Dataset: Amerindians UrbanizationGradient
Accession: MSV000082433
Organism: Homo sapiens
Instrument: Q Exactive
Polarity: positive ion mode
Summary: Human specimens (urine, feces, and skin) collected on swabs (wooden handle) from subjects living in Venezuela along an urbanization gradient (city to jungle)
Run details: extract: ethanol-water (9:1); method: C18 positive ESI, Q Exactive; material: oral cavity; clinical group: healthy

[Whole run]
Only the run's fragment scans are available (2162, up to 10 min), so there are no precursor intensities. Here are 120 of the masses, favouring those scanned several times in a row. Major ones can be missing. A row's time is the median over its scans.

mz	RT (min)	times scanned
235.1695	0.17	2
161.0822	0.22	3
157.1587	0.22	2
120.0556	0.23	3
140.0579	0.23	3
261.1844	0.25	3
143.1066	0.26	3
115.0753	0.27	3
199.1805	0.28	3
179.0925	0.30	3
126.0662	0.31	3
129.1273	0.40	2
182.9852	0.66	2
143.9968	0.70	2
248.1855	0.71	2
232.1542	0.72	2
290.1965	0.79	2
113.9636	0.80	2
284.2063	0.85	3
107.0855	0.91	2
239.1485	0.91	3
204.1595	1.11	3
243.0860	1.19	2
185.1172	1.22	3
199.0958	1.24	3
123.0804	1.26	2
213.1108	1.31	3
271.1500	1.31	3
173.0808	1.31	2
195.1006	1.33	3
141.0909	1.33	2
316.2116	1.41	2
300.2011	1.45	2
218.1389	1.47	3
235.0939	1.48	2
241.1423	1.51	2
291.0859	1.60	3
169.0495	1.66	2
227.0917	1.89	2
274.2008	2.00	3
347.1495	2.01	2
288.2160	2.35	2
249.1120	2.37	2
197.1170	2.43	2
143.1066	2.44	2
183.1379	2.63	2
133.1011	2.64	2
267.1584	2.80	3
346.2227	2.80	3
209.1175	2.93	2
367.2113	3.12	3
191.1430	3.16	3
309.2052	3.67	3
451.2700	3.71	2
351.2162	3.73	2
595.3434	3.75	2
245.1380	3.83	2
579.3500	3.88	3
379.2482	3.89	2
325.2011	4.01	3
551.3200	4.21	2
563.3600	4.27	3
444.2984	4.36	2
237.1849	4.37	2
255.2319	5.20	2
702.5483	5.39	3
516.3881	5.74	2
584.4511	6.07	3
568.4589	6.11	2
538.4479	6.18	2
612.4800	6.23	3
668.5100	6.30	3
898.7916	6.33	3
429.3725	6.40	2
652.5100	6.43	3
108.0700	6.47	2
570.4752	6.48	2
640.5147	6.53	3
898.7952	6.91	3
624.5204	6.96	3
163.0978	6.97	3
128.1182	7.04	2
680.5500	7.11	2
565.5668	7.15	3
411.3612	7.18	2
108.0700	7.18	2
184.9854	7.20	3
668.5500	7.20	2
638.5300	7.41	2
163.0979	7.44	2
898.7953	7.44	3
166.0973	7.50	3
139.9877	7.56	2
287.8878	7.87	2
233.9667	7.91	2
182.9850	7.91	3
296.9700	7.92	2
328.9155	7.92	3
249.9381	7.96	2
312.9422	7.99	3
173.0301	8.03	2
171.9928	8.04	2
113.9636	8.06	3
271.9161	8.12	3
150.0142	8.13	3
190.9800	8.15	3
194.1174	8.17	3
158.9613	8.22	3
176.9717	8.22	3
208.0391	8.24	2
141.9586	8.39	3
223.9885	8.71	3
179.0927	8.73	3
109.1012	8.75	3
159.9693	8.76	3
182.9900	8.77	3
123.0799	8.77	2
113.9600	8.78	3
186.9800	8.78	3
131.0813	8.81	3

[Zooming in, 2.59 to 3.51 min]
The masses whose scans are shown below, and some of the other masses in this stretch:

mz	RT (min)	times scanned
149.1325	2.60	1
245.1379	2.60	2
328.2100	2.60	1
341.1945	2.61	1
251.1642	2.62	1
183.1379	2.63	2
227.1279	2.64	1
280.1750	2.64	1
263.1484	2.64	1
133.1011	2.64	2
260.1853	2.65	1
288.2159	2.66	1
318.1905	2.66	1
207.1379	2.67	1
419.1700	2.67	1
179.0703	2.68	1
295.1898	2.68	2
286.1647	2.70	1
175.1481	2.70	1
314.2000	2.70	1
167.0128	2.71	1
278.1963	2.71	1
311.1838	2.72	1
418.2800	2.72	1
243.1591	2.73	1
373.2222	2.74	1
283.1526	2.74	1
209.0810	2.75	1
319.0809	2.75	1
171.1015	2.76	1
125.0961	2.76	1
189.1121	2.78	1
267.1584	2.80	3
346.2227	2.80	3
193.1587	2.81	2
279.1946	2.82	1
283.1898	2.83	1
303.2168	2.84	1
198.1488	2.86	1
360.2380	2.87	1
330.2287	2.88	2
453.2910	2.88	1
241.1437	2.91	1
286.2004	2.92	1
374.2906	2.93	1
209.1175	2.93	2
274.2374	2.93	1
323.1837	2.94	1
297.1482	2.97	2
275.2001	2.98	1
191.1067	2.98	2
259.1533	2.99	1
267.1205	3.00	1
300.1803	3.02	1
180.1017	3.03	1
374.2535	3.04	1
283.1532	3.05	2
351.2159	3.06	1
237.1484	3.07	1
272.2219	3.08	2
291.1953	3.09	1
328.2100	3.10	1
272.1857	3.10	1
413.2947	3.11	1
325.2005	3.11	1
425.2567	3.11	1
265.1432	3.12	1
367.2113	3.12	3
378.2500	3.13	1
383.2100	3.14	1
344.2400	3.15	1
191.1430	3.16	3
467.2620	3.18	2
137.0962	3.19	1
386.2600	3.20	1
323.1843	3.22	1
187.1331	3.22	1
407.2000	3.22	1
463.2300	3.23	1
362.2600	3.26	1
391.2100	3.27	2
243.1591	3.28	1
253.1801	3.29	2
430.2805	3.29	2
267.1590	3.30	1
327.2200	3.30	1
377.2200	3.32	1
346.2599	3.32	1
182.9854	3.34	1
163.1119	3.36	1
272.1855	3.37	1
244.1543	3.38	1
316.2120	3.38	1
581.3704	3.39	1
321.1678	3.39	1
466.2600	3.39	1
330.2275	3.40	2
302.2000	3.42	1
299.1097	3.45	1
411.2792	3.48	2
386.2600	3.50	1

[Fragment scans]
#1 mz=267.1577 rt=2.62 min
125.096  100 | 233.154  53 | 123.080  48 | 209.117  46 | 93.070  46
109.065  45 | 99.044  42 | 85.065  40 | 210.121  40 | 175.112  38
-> The ion is C15H23O4+. A better scan would help confirm this.
Assigned peaks: m/z 85.065 C5H9O+ | m/z 93.070 C7H9+ | m/z 99.044 C5H7O2+ | m/z 109.065 C7H9O+ | m/z 175.112 C12H15O+ (loss of C3H8O3) | m/z 209.117 C12H17O3+ (loss of C3H6O)

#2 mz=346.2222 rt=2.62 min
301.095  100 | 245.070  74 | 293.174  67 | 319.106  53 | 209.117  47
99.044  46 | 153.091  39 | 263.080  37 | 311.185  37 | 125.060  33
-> C17H32NO6+; most likely C17H28O6 as [M+NH4]+. No structure assigned.
Assigned peaks: m/z 99.044 C5H7O2+ | m/z 125.060 C7H9O2+ | m/z 153.091 C9H13O2+ | m/z 293.174 C17H25O4+ (loss of 2 H2O + NH3) | m/z 311.185 C17H27O5+ (loss of H2O + NH3)

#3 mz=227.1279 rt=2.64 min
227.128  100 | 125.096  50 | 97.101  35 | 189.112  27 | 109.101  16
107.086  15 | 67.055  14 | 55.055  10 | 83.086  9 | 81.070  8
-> The ion is C12H19O4+.
Assigned peaks: m/z 55.055 C4H7+ | m/z 67.055 C5H7+ | m/z 81.070 C6H9+ | m/z 83.086 C6H11+ | m/z 97.101 C7H13+ | m/z 107.086 C8H11+ | m/z 109.101 C8H13+ | m/z 189.112 C9H17O4+ (loss of C3H2) | m/z 227.128 C12H19O4+ precursor

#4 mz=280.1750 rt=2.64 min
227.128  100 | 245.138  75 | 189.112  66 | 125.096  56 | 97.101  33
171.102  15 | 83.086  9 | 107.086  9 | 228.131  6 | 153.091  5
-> C12H26NO6+; most likely C12H22O6 as [M+NH4]+. No structure assigned.
Assigned peaks: m/z 83.086 C6H11+ | m/z 97.101 C7H13+ | m/z 107.086 C8H11+ | m/z 153.091 C9H13O2+ | m/z 171.102 C9H15O3+ | m/z 189.112 C9H17O4+ (loss of C3H9NO2) | m/z 227.128 C12H19O4+ (loss of 2 H2O + NH3) | m/z 245.138 C12H21O5+ (loss of H2O + NH3)

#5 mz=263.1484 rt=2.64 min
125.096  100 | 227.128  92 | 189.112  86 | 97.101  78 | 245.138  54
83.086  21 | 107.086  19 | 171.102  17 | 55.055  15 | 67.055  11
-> Appears at about the same time as scan 4, and the two masses fit one molecule, C12H22O6, as [M+NH4]+ there and [M+H]+ here. Likely the lipid MG 9:1;O2 (C12H22O6, [M+H]+).
Assigned peaks: m/z 55.055 C4H7+ | m/z 67.055 C5H7+ | m/z 83.086 C6H11+ | m/z 97.101 C7H13+ | m/z 107.086 C8H11+ | m/z 171.102 C9H15O3+ (loss of C3H8O3) | m/z 189.112 C9H17O4+ (loss of C3H6O2) | m/z 227.128 C12H19O4+ (loss of 2 H2O) | m/z 245.138 C12H21O5+ (loss of H2O)

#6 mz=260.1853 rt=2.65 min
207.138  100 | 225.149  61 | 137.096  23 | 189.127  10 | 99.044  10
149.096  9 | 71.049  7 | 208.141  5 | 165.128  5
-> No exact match. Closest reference: a known compound, CC(C)(O)C1CC=C(CCO)C(O)C1 ([M+NH4]+ 218.1751), shifted by +42.0106 (+C2H2O). (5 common, 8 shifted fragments) So [M+NH4]+ of C13H22O4. The formula is firmer than the structure.
Assigned peaks: m/z 137.096 C9H13O+ | m/z 149.096 C10H13O+ | m/z 165.128 C11H17O+ | m/z 189.127 C13H17O+ | m/z 207.138 C13H19O2+ (loss of 2 H2O + NH3) | m/z 225.149 C13H21O3+ (loss of H2O + NH3)

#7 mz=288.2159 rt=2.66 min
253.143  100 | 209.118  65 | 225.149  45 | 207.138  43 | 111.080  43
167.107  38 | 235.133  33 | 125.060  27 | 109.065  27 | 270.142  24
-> Tentative composition C15H30NO4+. A better scan would help confirm this.
Assigned peaks: m/z 109.065 C7H9O+ | m/z 111.080 C7H11O+ | m/z 125.060 C7H9O2+ | m/z 207.138 C13H19O2+ | m/z 225.149 C13H21O3+

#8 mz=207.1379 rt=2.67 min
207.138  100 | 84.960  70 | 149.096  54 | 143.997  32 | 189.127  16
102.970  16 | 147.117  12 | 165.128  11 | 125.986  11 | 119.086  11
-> Appears at about the same time as scan 6, and the two masses fit one molecule, C13H22O4, as [M+NH4]+ there and [M+H-2H2O]+ here. So this ion is probably C13H19O2+.

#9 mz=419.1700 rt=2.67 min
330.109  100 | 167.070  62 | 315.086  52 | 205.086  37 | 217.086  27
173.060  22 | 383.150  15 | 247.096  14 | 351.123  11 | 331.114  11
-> Likely syringaresinol, COc1cc(C2OCC3C(c4cc(OC)c(O)c(OC)c4)OCC23)cc(OC)c1O or a close isomer (C22H26O8, [M+H]+).
Ranked candidates for C22H26O8 [M+H]+: syringaresinol, COc1cc(C2OCC3C(c4cc(OC)c(O)c(OC)c4)OCC23)cc(OC)c1O 41% | something else 59%
Assigned peaks: m/z 167.070 C9H11O3+ | m/z 173.060 C11H9O2+ | m/z 205.086 C12H13O3+ | m/z 217.086 C13H13O3+ | m/z 247.096 C14H15O4+ | m/z 315.086 C17H15O6+ | m/z 330.109 C18H18O6+• | m/z 351.123 C21H19O5+ | m/z 383.150 C22H23O6+ (loss of 2 H2O)

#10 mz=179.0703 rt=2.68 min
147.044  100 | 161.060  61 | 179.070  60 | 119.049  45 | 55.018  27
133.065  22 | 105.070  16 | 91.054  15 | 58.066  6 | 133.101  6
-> Putatively Coniferyl aldehyde (C10H10O3, [M+H]+): COc1cc(C=CC=O)ccc1O.
Assigned peaks: m/z 55.018 C3H3O+ | m/z 91.054 C7H7+ benzyl/tropylium | m/z 105.070 C8H9+ (loss of C2H2O3) | m/z 119.049 C8H7O+ (loss of C2H4O2) | m/z 133.065 C9H9O+ (loss of CH2O2) | m/z 147.044 C9H7O2+ coumaroyl acylium | m/z 161.060 C10H9O2+ (loss of H2O) | m/z 179.070 C10H11O3+ precursor

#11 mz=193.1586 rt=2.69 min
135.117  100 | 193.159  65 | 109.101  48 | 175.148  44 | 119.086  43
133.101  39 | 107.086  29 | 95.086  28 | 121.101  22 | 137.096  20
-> The ion is C13H21O+.
Assigned peaks: m/z 95.086 C7H11+ (loss of C6H10O) | m/z 107.086 C8H11+ (loss of C5H10O) | m/z 109.101 C8H13+ (loss of C5H8O) | m/z 119.086 C9H11+ (loss of C4H10O) | m/z 135.117 C10H15+ (loss of C3H6O) | m/z 137.096 C9H13O+ (loss of C4H8) | m/z 175.148 C13H19+ (loss of H2O) | m/z 193.159 C13H21O+ precursor

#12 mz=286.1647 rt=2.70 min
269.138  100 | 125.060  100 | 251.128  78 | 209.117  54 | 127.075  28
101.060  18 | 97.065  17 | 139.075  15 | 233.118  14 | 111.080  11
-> C14H24NO5+; most likely C14H20O5 as [M+NH4]+. No structure assigned.
Ranked candidates for C14H20O5 [M+NH4]+: CC1(C2CCC(C3(C)CCC(=O)O3)O2)CCC(=O)O1 47% | something else 53%
Assigned peaks: m/z 97.065 C6H9O+ | m/z 101.060 C5H9O2+ | m/z 111.080 C7H11O+ | m/z 125.060 C7H9O2+ | m/z 127.075 C7H11O2+ | m/z 139.075 C8H11O2+ | m/z 209.117 C12H17O3+ (loss of C2H7NO2) | m/z 233.118 C14H17O3+ (loss of 2 H2O + NH3) | m/z 251.128 C14H19O4+ (loss of H2O + NH3) | m/z 269.138 C14H21O5+ (loss of NH3)

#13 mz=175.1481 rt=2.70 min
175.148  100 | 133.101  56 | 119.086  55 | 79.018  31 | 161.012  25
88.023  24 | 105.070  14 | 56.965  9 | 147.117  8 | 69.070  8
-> The ion is C13H19+.
Assigned peaks: m/z 69.070 C5H9+ | m/z 105.070 C8H9+ (loss of C5H10) | m/z 119.086 C9H11+ (loss of C4H8) | m/z 147.117 C11H15+ (loss of C2H4) | m/z 175.148 C13H19+ precursor

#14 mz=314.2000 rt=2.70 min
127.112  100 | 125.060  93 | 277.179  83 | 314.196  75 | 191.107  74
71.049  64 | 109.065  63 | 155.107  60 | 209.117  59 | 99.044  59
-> Small ions: 99.044 C5H7O2+, 71.049 C4H7O+.

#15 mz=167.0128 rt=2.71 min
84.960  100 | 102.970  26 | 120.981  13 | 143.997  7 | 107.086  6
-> Likely inorganic or metal-containing ion.

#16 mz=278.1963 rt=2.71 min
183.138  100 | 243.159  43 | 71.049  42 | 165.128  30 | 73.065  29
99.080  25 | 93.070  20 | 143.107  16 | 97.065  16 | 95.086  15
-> C13H28NO5+; most likely C13H24O5 as [M+NH4]+. No structure assigned.
Assigned peaks: m/z 71.049 C4H7O+ | m/z 73.065 C4H9O+ | m/z 93.070 C7H9+ | m/z 95.086 C7H11+ | m/z 97.065 C6H9O+ | m/z 99.080 C6H11O+ | m/z 143.107 C8H15O2+ | m/z 165.128 C11H17O+ | m/z 183.138 C11H19O2+ | m/z 243.159 C13H23O4+ (loss of H2O + NH3)

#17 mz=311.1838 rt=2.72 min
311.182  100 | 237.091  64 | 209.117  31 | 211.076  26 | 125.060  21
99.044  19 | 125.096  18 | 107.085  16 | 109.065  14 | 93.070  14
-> Small ions: 125.060 C7H9O2+, 107.085 C8H11+, 99.044 C5H7O2+, 93.070 C7H9+.

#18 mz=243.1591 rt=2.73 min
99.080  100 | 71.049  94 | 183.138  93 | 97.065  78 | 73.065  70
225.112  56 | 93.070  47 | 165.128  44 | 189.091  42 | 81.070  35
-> Comes out with scan 16, and together they fit one molecule, C13H24O5, as [M+NH4]+ there and [M+H-H2O]+ here. So this ion is probably C13H23O4+.
Assigned peaks: m/z 71.049 C4H7O+ | m/z 73.065 C4H9O+ | m/z 81.070 C6H9+ | m/z 93.070 C7H9+ | m/z 97.065 C6H9O+ | m/z 99.080 C6H11O+ | m/z 165.128 C11H17O+ (loss of C2H6O3) | m/z 183.138 C11H19O2+ (loss of C2H4O2)

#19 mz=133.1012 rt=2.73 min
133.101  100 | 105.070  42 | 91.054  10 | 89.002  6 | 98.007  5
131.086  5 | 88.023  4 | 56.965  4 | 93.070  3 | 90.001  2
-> The ion is C10H13+.
Assigned peaks: m/z 91.054 C7H7+ (loss of C3H6) | m/z 93.070 C7H9+ (loss of C3H4) | m/z 105.070 C8H9+ (loss of C2H4)

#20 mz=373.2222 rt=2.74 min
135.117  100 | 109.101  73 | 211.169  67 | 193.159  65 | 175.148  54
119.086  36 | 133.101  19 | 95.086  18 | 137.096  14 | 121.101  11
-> C19H33O7+; most likely C19H32O7 as [M+H]+. No structure assigned. Likely class: Fatty Acyls.
Ranked candidates for C19H32O7 [M+H]+: CC1=CC(=O)CC(C)(C)C1CCC(C)OC1OC(CO)C(O)C(O)C1O 12% | something else 88%
Assigned peaks: m/z 95.086 C7H11+ | m/z 109.101 C8H13+ | m/z 119.086 C9H11+ | m/z 135.117 C10H15+ | m/z 137.096 C9H13O+ | m/z 175.148 C13H19+ | m/z 193.159 C13H21O+ | m/z 211.169 C13H23O2+

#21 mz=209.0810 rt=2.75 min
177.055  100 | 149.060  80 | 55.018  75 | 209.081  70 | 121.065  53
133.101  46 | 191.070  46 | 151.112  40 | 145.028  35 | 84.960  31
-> The ion is C11H13O4+.
Assigned peaks: m/z 55.018 C3H3O+ | m/z 121.065 C8H9O+ (loss of C3H4O3) | m/z 145.028 C9H5O2+ | m/z 149.060 C9H9O2+ (loss of C2H4O2) | m/z 177.055 C10H9O3+ (loss of CH4O) | m/z 191.070 C11H11O3+ (loss of H2O) | m/z 209.081 C11H13O4+ precursor

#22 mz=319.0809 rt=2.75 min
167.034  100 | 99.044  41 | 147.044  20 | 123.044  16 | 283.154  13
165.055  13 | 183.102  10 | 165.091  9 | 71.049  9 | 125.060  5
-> C16H15O7+; most likely C16H14O7 as [M+H]+. No structure assigned.
Ranked candidates for C16H14O7 [M+H]+: O=Cc1c(O)cc(O)c2c1OC(c1ccc(O)c(O)c1)C(O)C2 9% | O=Cc1c(O)cc2c(c1O)CC(O)C(c1ccc(O)c(O)c1)O2 8% | something else 83%
Assigned peaks: m/z 71.049 C4H7O+ | m/z 99.044 C5H7O2+ | m/z 123.044 C7H7O2+ | m/z 125.060 C7H9O2+ | m/z 147.044 C9H7O2+ | m/z 165.055 C9H9O3+ | m/z 167.034 C8H7O4+

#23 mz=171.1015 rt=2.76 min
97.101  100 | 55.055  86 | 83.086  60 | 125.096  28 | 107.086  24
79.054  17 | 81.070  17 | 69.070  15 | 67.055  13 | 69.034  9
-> The ion is C9H15O3+.
Assigned peaks: m/z 55.055 C4H7+ | m/z 67.055 C5H7+ | m/z 69.034 C4H5O+ | m/z 69.070 C5H9+ | m/z 79.054 C6H7+ (loss of C3H8O3) | m/z 81.070 C6H9+ (loss of C3H6O3) | m/z 83.086 C6H11+ (loss of C3H4O3) | m/z 97.101 C7H13+ (loss of C2H2O3) | m/z 107.086 C8H11+ (loss of CH2O2 + H2O)

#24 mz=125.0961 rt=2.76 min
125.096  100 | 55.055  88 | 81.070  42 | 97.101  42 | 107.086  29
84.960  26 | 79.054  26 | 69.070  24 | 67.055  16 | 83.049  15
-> The ion is C8H13O+.
Assigned peaks: m/z 55.055 C4H7+ (loss of C4H6O) | m/z 67.055 C5H7+ (loss of C3H6O) | m/z 69.070 C5H9+ (loss of C3H4O) | m/z 79.054 C6H7+ (loss of C2H6O) | m/z 81.070 C6H9+ (loss of C2H4O) | m/z 83.049 C5H7O+ (loss of C3H6) | m/z 97.101 C7H13+ (loss of CO) | m/z 107.086 C8H11+ (loss of H2O)

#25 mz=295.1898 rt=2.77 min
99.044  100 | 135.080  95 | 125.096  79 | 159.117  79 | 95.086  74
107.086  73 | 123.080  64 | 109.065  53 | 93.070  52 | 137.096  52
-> The ion is C17H27O4+.
Assigned peaks: m/z 93.070 C7H9+ | m/z 95.086 C7H11+ | m/z 99.044 C5H7O2+ | m/z 107.086 C8H11+ | m/z 109.065 C7H9O+ | m/z 137.096 C9H13O+ | m/z 159.117 C12H15+

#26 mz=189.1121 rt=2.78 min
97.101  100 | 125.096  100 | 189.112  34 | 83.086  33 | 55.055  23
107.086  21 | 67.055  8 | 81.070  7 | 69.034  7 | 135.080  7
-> The ion is C9H17O4+.
Assigned peaks: m/z 55.055 C4H7+ | m/z 67.055 C5H7+ | m/z 69.034 C4H5O+ | m/z 81.070 C6H9+ | m/z 83.086 C6H11+ | m/z 97.101 C7H13+ (loss of C2H4O4) | m/z 107.086 C8H11+ | m/z 189.112 C9H17O4+ precursor

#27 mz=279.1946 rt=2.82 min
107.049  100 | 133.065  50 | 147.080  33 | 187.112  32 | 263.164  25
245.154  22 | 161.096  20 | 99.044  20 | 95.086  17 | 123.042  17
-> C17H27O3+; most likely C17H26O3 as [M+H]+. No structure assigned.
Assigned peaks: m/z 95.086 C7H11+ | m/z 99.044 C5H7O2+ | m/z 107.049 C7H7O+ | m/z 133.065 C9H9O+ | m/z 147.080 C10H11O+ | m/z 161.096 C11H13O+ | m/z 245.154 C16H21O2+ | m/z 263.164 C16H23O3+ (loss of CH4)

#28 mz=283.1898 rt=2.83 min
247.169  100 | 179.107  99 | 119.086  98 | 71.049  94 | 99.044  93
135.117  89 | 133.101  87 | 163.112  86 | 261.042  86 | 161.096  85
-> Tentative composition C16H27O4+.
Ranked candidates for C16H26O4 [M+H]+: CC1CCC2C(C)C(C)OC3OC4(C)CCC1C32OO4 14% | CCCC12CCC3C(C)CCC4CCOC(O1)C43OO2 4% | something else 82%
Assigned peaks: m/z 71.049 C4H7O+ | m/z 99.044 C5H7O2+ | m/z 119.086 C9H11+ | m/z 135.117 C10H15+ | m/z 163.112 C11H15O+ | m/z 179.107 C11H15O2+ | m/z 247.169 C16H23O2+ (loss of 2 H2O)

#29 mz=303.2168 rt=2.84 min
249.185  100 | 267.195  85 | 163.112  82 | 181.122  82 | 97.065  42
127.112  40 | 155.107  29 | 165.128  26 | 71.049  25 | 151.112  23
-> C16H31O5+; most likely C16H30O5 as [M+H]+. No structure assigned.
Assigned peaks: m/z 71.049 C4H7O+ | m/z 97.065 C6H9O+ | m/z 127.112 C8H15O+ | m/z 151.112 C10H15O+ | m/z 155.107 C9H15O2+ | m/z 163.112 C11H15O+ | m/z 165.128 C11H17O+ | m/z 249.185 C16H25O2+ (loss of 3 H2O) | m/z 267.195 C16H27O3+ (loss of 2 H2O)

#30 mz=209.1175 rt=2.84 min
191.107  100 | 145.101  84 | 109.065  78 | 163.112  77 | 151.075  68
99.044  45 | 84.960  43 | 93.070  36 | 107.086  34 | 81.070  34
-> The ion is C12H17O3+.
Assigned peaks: m/z 81.070 C6H9+ | m/z 93.070 C7H9+ | m/z 99.044 C5H7O2+ | m/z 107.086 C8H11+ | m/z 109.065 C7H9O+ | m/z 145.101 C11H13+ (loss of CH2O2 + H2O) | m/z 151.075 C9H11O2+ (loss of C3H6O) | m/z 163.112 C11H15O+ (loss of CH2O2) | m/z 191.107 C12H15O2+ (loss of H2O)

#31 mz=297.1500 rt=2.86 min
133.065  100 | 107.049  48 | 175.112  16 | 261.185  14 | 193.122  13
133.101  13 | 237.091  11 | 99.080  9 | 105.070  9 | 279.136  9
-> The ion is C19H21O3+. This ion alone may not settle the call.
Assigned peaks: m/z 99.080 C6H11O+ | m/z 105.070 C8H9+ | m/z 107.049 C7H7O+ | m/z 133.065 C9H9O+ | m/z 175.112 C12H15O+ | m/z 193.122 C12H17O2+ | m/z 237.091 C16H13O2+ (loss of C3H8O)

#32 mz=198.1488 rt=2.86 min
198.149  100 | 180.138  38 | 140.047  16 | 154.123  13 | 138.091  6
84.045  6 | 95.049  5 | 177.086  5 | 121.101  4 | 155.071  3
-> The ion is C11H20NO2+.
Assigned peaks: m/z 84.045 C4H6NO+ | m/z 95.049 C6H7O+ | m/z 138.091 C8H12NO+ (loss of C3H8O) | m/z 154.123 C9H16NO+ (loss of C2H4O) | m/z 180.138 C11H18NO+ (loss of H2O) | m/z 198.149 C11H20NO2+ precursor

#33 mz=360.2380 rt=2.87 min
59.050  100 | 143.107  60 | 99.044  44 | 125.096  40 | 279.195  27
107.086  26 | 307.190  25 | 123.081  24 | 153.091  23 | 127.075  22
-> C18H34NO6+; most likely C18H30O6 as [M+NH4]+. No structure assigned.
Assigned peaks: m/z 59.050 C3H7O+ | m/z 99.044 C5H7O2+ | m/z 107.086 C8H11+ | m/z 127.075 C7H11O2+ | m/z 143.107 C8H15O2+ | m/z 153.091 C9H13O2+ | m/z 279.195 C17H27O3+ | m/z 307.190 C18H27O4+ (loss of 2 H2O + NH3)

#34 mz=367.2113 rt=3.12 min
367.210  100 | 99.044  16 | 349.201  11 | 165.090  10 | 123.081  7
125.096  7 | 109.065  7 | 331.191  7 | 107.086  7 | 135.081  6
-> C20H31O6+; most likely C20H30O6 as [M+H]+. No structure assigned.
Assigned peaks: m/z 99.044 C5H7O2+ | m/z 107.086 C8H11+ | m/z 109.065 C7H9O+ | m/z 331.191 C20H27O4+ (loss of 2 H2O) | m/z 349.201 C20H29O5+ (loss of H2O) | m/z 367.210 C20H31O6+ precursor

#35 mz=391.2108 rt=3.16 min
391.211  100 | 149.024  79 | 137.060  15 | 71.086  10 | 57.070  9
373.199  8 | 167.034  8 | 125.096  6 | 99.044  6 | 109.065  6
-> Tentative composition C20H32NaO6+.
Assigned peaks: m/z 57.070 C4H9+ | m/z 71.086 C5H11+ | m/z 99.044 C5H7O2+ | m/z 109.065 C7H9O+ | m/z 137.060 C8H9O2+ | m/z 149.024 C8H5O3+ | m/z 167.034 C8H7O4+ | m/z 373.199 C20H30NaO5+ (loss of H2O) | m/z 391.211 C20H32NaO6+ precursor

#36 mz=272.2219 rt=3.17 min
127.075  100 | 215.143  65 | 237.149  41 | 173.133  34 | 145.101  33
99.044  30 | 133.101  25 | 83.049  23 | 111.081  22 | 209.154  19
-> C15H30NO3+; most likely C15H26O3 as [M+NH4]+. No structure assigned.
Assigned peaks: m/z 83.049 C5H7O+ | m/z 99.044 C5H7O2+ | m/z 111.081 C7H11O+ | m/z 127.075 C7H11O2+ | m/z 145.101 C11H13+ | m/z 173.133 C13H17+ | m/z 209.154 C13H21O2+

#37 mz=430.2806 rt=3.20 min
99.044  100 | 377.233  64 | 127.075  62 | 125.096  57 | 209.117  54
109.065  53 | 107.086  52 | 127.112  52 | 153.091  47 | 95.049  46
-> C22H40NO7+; most likely C22H36O7 as [M+NH4]+. No structure assigned.
Assigned peaks: m/z 95.049 C6H7O+ | m/z 99.044 C5H7O2+ | m/z 107.086 C8H11+ | m/z 109.065 C7H9O+ | m/z 127.075 C7H11O2+ | m/z 127.112 C8H15O+ | m/z 153.091 C9H13O2+ | m/z 209.117 C12H17O3+ | m/z 377.233 C22H33O5+ (loss of 2 H2O + NH3)

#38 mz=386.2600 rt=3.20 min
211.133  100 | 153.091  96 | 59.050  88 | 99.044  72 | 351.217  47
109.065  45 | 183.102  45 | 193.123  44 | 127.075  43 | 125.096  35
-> Small ions: 109.065 C7H9O+, 99.044 C5H7O2+, 59.050 C3H7O+.

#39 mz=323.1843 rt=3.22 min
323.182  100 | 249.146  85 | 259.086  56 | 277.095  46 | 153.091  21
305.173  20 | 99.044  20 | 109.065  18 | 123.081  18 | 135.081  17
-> Tentative composition C16H28NaO5+. A better scan would help confirm this.
Assigned peaks: m/z 99.044 C5H7O2+ | m/z 109.065 C7H9O+ | m/z 153.091 C9H13O2+ | m/z 249.146 C13H22NaO3+ (loss of C3H6O2) | m/z 305.173 C16H26NaO4+ (loss of H2O) | m/z 323.182 C16H28NaO5+ precursor

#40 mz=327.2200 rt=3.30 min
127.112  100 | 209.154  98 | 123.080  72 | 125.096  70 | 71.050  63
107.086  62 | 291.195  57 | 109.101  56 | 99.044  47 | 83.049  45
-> Small ions: 127.112 C8H15O+, 109.101 C8H13+, 107.086 C8H11+, 99.044 C5H7O2+, 83.049 C5H7O+, 71.050 C4H7O+.

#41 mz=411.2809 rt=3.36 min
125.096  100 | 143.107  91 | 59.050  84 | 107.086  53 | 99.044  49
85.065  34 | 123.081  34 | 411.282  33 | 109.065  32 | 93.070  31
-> Small ions: 143.107 C8H15O2+, 109.065 C7H9O+, 107.086 C8H11+, 99.044 C5H7O2+, 93.070 C7H9+, 85.065 C5H9O+, 59.050 C3H7O+.

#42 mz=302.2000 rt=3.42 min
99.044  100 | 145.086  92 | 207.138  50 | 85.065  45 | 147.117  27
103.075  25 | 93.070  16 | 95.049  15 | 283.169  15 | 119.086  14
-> Small ions: 99.044 C5H7O2+, 95.049 C6H7O+, 93.070 C7H9+, 85.065 C5H9O+.

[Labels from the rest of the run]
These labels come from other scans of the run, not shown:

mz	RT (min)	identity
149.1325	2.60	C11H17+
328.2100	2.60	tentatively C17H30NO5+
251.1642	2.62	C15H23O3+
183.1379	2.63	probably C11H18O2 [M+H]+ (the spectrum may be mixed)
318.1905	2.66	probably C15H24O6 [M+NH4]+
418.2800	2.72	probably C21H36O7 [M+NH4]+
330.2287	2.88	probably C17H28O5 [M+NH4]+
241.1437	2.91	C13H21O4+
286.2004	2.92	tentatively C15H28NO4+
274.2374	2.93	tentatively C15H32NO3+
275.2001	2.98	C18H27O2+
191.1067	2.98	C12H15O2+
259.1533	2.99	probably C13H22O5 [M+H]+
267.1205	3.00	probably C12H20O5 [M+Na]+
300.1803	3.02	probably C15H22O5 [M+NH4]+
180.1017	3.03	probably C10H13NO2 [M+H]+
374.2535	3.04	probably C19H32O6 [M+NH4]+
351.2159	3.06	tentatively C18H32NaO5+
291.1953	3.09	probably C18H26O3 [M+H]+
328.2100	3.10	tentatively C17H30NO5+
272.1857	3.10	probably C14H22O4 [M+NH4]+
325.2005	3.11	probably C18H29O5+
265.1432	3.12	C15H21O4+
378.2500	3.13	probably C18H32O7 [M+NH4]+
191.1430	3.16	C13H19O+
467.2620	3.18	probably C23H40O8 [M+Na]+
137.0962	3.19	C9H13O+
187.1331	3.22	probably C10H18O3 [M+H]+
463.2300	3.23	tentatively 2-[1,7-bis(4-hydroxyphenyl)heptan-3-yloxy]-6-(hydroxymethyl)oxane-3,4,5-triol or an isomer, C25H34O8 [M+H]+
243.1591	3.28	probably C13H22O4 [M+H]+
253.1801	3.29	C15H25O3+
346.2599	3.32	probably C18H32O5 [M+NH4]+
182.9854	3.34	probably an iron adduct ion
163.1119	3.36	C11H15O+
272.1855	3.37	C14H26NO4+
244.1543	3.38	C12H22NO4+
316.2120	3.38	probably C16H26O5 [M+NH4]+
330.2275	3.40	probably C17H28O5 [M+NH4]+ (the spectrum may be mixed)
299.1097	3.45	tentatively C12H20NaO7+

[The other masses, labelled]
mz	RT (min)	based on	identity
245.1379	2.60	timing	probably [M+H-H2O]+ of the molecule that gives 263.1484 (likely MG 9:1;O2)
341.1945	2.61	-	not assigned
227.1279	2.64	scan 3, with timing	probably [M+H-2H2O]+ of the molecule that gives 263.1484 (likely MG 9:1;O2)
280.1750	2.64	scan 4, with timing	probably [M+NH4]+ of the molecule that gives 263.1484 (likely MG 9:1;O2)
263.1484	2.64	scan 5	likely MG 9:1;O2, C12H22O6 [M+H]+
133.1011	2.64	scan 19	C10H13+
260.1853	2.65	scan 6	probably C13H22O4 [M+NH4]+
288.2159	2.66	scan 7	tentatively C15H30NO4+
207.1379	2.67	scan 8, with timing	probably [M+H-2H2O]+ of the molecule that gives 243.1591 (C13H22O4)
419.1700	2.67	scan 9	likely syringaresinol or an isomer, C22H26O8 [M+H]+
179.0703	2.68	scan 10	putatively Coniferyl aldehyde, C10H10O3 [M+H]+
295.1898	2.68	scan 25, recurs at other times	C17H27O4+ (perhaps background, or a peak's tail)
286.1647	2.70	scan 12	probably C14H20O5 [M+NH4]+
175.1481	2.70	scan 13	C13H19+
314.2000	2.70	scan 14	not assigned
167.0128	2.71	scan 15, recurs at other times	probably an inorganic or metal-containing ion (perhaps background, or a peak's tail)
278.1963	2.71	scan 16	probably C13H24O5 [M+NH4]+
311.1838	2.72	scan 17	not assigned
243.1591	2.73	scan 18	probably C13H22O4 [M+H]+
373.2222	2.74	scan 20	probably C19H32O7 [M+H]+
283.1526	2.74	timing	probably [M+Na]+ of the molecule that gives 278.1963 (C13H24O5)
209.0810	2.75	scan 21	C11H13O4+
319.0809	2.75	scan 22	probably C16H14O7 [M+H]+
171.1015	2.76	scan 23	C9H15O3+
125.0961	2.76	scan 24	C8H13O+
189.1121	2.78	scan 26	C9H17O4+
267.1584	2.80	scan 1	probably C15H23O4+
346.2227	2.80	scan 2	probably C17H28O6 [M+NH4]+
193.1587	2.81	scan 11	C13H21O+
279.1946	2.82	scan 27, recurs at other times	probably C17H26O3 [M+H]+ (perhaps background, or a peak's tail)
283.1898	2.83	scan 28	tentatively C16H27O4+
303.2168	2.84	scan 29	probably C16H30O5 [M+H]+
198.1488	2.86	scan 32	C11H20NO2+
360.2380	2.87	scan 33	probably C18H30O6 [M+NH4]+
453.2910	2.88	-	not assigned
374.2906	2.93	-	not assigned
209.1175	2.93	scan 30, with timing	probably [M+H-2H2O]+ of the molecule that gives 267.1205 (C12H20O5)
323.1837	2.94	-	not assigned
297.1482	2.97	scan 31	probably C19H21O3+
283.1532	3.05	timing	probably [M+H]+ of the molecule that gives 300.1803 (C15H22O5)
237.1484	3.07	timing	probably [M+H-H2O]+ of the molecule that gives 272.1857 (C14H22O4)
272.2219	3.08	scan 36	probably C15H26O3 [M+NH4]+
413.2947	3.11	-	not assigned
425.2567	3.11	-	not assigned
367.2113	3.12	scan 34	probably C20H30O6 [M+H]+
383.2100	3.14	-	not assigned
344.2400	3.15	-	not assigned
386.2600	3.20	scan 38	not assigned
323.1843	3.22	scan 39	tentatively C16H28NaO5+
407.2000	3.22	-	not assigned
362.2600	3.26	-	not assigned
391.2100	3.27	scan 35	tentatively C20H32NaO6+
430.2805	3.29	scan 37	probably C22H36O7 [M+NH4]+
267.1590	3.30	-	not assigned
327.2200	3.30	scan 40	not assigned
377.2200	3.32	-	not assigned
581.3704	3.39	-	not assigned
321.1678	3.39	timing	probably [M+Na]+ of the molecule that gives 316.2120 (C16H26O5)
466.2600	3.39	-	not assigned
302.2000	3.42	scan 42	not assigned
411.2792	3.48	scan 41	not assigned
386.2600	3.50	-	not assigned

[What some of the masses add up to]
- At 2.64 min, 4 masses probably come from one molecule, likely MG 9:1;O2 (C12H22O6): 263.1484 [M+H]+, 280.1750 [M+NH4]+, 245.1379 [M+H-H2O]+ and 227.1279 [M+H-2H2O]+.
- At 2.71 min, 2 masses probably come from one molecule, C13H24O5: 278.1963 [M+NH4]+ and 283.1526 [M+Na]+.
- At 2.73 min, 2 masses probably come from one molecule, C13H22O4: 243.1591 [M+H]+ and 207.1379 [M+H-2H2O]+.
- At 3.00 min, 2 masses probably come from one molecule, C12H20O5: 267.1205 [M+Na]+ and 209.1175 [M+H-2H2O]+.
- At 3.02 min, 2 masses probably come from one molecule, C15H22O5: 300.1803 [M+NH4]+ and 283.1532 [M+H]+.
- At 3.10 min, 2 masses probably come from one molecule, C14H22O4: 272.1857 [M+NH4]+ and 237.1484 [M+H-H2O]+.
- At 3.38 min, 2 masses probably come from one molecule, C16H26O5: 316.2120 [M+NH4]+ and 321.1678 [M+Na]+.